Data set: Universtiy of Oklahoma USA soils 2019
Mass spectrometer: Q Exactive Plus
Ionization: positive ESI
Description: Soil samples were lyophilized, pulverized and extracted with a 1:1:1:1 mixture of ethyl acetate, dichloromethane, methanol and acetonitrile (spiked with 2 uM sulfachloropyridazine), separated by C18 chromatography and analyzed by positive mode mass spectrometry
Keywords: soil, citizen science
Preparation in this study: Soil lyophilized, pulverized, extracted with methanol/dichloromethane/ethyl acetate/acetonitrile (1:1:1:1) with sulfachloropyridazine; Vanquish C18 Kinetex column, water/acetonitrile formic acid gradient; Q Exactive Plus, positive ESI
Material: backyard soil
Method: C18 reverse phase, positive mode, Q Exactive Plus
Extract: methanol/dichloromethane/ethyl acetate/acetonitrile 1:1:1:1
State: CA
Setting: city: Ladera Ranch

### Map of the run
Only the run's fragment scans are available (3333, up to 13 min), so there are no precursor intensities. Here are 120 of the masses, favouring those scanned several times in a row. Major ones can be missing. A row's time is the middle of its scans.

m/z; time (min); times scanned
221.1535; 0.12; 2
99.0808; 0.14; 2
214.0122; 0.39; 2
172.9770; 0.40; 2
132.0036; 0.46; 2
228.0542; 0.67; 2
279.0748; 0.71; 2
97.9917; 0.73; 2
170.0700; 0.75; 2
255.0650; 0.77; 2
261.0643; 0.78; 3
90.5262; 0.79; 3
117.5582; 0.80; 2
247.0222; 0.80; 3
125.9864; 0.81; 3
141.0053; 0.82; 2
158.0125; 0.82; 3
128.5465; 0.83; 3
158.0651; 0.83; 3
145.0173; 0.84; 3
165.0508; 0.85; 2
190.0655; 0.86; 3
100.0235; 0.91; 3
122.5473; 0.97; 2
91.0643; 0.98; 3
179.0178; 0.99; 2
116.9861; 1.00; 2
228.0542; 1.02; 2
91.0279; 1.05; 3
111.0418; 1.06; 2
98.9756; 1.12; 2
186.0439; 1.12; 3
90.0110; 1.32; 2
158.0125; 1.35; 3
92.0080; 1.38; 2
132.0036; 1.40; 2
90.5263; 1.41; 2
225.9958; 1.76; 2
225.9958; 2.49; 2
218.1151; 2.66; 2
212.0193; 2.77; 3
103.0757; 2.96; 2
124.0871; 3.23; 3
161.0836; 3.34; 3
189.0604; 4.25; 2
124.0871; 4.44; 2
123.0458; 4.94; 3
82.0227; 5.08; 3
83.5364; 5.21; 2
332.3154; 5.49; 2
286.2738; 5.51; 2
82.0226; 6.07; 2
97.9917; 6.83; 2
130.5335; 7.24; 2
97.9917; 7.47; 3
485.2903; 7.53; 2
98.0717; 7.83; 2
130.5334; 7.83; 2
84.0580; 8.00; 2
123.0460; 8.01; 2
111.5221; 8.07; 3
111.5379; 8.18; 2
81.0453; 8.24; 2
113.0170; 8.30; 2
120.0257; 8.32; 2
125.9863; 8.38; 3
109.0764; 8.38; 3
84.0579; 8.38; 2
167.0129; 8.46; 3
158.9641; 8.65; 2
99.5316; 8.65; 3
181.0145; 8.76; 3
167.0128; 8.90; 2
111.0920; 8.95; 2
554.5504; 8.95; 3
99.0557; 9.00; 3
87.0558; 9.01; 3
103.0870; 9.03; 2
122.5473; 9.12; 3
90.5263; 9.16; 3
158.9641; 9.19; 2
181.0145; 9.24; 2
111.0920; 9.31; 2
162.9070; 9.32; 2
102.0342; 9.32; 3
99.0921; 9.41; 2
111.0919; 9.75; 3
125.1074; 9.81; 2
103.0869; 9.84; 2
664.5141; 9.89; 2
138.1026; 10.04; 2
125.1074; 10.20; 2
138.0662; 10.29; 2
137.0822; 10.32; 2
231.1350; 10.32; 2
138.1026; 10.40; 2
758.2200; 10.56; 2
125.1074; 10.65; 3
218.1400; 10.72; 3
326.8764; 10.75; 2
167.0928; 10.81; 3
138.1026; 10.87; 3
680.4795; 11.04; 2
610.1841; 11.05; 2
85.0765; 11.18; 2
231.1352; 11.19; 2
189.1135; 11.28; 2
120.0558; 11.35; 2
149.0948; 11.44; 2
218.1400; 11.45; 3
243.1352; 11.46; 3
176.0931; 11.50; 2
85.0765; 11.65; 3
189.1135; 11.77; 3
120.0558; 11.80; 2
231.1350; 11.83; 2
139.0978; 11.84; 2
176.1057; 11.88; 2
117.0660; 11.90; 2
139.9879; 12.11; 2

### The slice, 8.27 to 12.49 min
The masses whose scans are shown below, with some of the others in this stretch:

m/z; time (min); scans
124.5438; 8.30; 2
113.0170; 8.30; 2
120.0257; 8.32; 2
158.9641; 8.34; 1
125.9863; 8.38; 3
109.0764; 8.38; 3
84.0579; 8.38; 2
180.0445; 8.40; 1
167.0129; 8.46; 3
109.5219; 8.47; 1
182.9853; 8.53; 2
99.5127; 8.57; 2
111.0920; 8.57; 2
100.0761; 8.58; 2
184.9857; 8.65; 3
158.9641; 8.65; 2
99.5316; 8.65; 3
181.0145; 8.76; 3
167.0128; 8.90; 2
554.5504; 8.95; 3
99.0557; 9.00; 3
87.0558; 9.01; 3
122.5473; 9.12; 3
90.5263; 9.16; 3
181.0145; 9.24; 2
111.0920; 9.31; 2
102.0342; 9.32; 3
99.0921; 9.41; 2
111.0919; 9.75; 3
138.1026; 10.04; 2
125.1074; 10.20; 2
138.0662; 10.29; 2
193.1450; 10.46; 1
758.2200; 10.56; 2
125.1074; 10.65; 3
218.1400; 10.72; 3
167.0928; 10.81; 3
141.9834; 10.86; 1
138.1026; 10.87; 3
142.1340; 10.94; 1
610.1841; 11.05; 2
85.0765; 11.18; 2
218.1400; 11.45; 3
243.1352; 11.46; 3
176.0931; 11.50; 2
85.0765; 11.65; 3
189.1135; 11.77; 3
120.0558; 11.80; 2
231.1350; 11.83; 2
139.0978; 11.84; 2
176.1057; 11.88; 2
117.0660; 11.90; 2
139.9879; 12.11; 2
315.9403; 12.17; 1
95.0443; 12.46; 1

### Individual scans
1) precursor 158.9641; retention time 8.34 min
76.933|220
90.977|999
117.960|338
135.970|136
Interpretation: Reads as salt cluster ion. Estimated probability 0.80.

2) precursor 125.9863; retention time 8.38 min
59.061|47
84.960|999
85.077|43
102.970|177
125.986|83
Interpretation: Reads as inorganic or metal-containing ion. A better scan would help confirm this. Estimated probability 0.78.

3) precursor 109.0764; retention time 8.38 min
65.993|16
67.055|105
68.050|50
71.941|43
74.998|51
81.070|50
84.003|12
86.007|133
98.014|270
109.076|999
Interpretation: C6H9N2+; most likely C6H8N2 as [M+H]+. No structure assigned.

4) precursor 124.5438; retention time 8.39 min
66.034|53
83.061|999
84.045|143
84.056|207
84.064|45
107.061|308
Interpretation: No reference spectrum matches. No formula scored well.

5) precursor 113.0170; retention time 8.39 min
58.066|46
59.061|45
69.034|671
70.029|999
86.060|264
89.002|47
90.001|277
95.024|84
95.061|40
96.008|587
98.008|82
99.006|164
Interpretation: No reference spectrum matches. No formula scored well.

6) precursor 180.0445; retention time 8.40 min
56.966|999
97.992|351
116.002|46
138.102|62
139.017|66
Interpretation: Probably not a sample metabolite as such: calcium adduct ion, CaC6H10N3O+. Estimated probability 0.90.

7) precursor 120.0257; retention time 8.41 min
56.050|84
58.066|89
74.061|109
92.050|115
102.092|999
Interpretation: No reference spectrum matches. No formula scored well.

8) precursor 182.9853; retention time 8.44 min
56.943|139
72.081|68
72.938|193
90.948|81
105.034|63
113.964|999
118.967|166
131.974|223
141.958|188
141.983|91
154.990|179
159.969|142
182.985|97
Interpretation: Reads as inorganic or metal-containing ion. Estimated probability 0.80.

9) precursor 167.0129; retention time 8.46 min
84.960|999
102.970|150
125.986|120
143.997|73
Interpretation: Reads as inorganic or metal-containing ion. Estimated probability 0.80.

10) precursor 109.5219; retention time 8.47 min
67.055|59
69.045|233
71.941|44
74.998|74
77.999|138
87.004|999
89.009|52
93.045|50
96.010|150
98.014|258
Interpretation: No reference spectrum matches. No formula scored well.

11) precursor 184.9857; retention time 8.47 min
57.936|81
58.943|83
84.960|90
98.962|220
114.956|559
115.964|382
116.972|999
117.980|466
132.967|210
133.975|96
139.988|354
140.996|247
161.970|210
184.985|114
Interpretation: Reads as inorganic or metal-containing ion. Estimated probability 0.80.

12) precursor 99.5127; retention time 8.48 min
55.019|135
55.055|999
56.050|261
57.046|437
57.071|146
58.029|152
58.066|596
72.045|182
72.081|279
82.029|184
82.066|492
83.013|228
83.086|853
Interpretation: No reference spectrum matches. No formula scored well.

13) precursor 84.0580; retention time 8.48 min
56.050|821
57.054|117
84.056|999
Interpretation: C3H6N3+; most likely C3H5N3 as [M+H]+. No structure assigned.

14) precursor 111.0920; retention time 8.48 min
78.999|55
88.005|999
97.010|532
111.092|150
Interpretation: Ion formula probably C6H11N2+. The call may need more than this one scan. Some main peaks are unassigned, so the spectrum may be mixed.

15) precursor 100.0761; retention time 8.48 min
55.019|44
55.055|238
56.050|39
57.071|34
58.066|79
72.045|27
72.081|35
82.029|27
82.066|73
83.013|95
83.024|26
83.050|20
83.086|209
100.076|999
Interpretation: C5H10NO+; most likely C5H9NO as [M+H]+. No structure assigned. Estimated probability 0.71.
Peaks: 55.019 C3H3O+ (C2H7N lost) | 55.055 C4H7+ (CH3NO lost) | 56.050 C3H6N+ (C2H4O lost) | 57.071 C4H9+ (HNCO lost) | 58.066 C3H8N+ (C2H2O lost) | 72.045 C3H6NO+ (C2H4 lost) | 72.081 C4H10N+ (CO lost) | 82.066 C5H8N+ (H2O lost) | 83.050 C5H7O+ (NH3 lost) | 100.076 C5H10NO+ (precursor)

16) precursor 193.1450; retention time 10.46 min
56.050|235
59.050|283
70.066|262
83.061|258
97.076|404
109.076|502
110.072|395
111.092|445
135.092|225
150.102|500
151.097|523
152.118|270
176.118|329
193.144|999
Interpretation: Ion formula probably C10H17N4+. Estimated probability 0.81.
Peaks: 56.050 C3H6N+ | 70.066 C4H8N+ | 83.061 C4H7N2+ | 97.076 C5H9N2+ (C5H8N2 lost) | 109.076 C6H9N2+ (C4H8N2 lost) | 110.072 C5H8N3+ (C5H9N lost) | 111.092 C6H11N2+ (C4H6N2 lost) | 135.092 C8H11N2+ (C2H6N2 lost) | 150.102 C8H12N3+ (C2H5N lost) | 152.118 C8H14N3+ (C2H3N lost) | 176.118 C10H14N3+ (NH3 lost) | 193.144 C10H17N4+ (precursor)

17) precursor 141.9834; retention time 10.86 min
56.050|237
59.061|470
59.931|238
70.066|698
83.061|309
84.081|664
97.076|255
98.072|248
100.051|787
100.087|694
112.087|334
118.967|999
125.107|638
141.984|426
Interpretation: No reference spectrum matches. No formula scored well.

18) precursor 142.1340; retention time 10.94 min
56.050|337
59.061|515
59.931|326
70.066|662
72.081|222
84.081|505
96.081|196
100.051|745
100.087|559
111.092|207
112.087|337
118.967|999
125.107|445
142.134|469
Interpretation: Ion formula C7H16N3+; adduct and structure open. Estimated probability 0.99.
Peaks: 56.050 C3H6N+ (C4H10N2 lost) | 59.061 C2H7N2+ (C5H9N lost) | 70.066 C4H8N+ (C3H8N2 lost) | 72.081 C4H10N+ (C3H6N2 lost) | 84.081 C5H10N+ (C2H6N2 lost) | 96.081 C6H10N+ (CH6N2 lost) | 100.087 C4H10N3+ (C3H6 lost) | 111.092 C6H11N2+ (CH5N lost) | 112.087 C5H10N3+ (C2H6 lost) | 125.107 C7H13N2+ (NH3 lost) | 142.134 C7H16N3+ (precursor)

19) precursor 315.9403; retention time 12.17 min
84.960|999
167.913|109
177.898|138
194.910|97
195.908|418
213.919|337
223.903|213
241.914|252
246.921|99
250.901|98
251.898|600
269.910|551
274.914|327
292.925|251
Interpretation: Reads as inorganic or metal-containing ion. Estimated probability 0.80.

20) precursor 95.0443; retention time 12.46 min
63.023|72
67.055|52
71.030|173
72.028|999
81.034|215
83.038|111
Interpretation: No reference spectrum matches. No formula scored well.

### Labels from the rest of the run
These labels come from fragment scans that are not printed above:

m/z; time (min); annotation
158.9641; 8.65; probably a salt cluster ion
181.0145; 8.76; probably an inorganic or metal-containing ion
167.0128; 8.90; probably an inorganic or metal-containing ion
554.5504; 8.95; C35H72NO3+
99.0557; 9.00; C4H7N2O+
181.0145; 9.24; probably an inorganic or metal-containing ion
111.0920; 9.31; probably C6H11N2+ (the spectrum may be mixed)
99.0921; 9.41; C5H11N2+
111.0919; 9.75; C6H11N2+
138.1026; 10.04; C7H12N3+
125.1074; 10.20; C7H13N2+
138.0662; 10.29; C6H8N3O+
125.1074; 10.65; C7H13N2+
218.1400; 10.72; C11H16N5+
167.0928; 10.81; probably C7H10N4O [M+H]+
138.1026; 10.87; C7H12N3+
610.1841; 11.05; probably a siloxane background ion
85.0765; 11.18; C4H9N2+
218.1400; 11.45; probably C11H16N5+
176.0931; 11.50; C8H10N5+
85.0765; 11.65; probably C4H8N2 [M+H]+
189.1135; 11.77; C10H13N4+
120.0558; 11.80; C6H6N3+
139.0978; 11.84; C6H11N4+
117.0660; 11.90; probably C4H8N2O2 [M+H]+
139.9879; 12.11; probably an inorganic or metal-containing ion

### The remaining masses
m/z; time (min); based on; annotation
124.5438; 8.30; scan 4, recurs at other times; unknown (perhaps background, or a peak's tail)
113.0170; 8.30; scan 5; unknown
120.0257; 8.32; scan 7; unknown
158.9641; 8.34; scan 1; probably a salt cluster ion
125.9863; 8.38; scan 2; probably an inorganic or metal-containing ion
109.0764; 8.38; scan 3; probably C6H8N2 [M+H]+
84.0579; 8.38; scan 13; probably C3H5N3 [M+H]+
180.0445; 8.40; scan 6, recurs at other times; probably a calcium adduct ion (perhaps background, or a peak's tail)
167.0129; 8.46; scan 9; probably an inorganic or metal-containing ion
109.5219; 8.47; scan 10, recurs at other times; unknown (perhaps background, or a peak's tail)
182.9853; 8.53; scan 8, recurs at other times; probably an inorganic or metal-containing ion (perhaps background, or a peak's tail)
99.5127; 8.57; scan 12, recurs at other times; unknown (perhaps background, or a peak's tail)
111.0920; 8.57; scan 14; tentatively C6H11N2+ (the spectrum may be mixed)
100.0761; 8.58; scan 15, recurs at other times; probably C5H9NO [M+H]+ (perhaps background, or a peak's tail)
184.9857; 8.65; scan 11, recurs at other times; probably an inorganic or metal-containing ion (perhaps background, or a peak's tail)
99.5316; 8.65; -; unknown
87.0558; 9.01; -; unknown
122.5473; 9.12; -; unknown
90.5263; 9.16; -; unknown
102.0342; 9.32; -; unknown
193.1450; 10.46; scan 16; tentatively C10H17N4+
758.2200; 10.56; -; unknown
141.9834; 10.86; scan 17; unknown
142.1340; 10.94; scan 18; C7H16N3+
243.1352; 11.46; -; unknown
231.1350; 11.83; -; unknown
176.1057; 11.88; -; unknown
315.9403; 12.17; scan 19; probably an inorganic or metal-containing ion
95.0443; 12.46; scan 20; unknown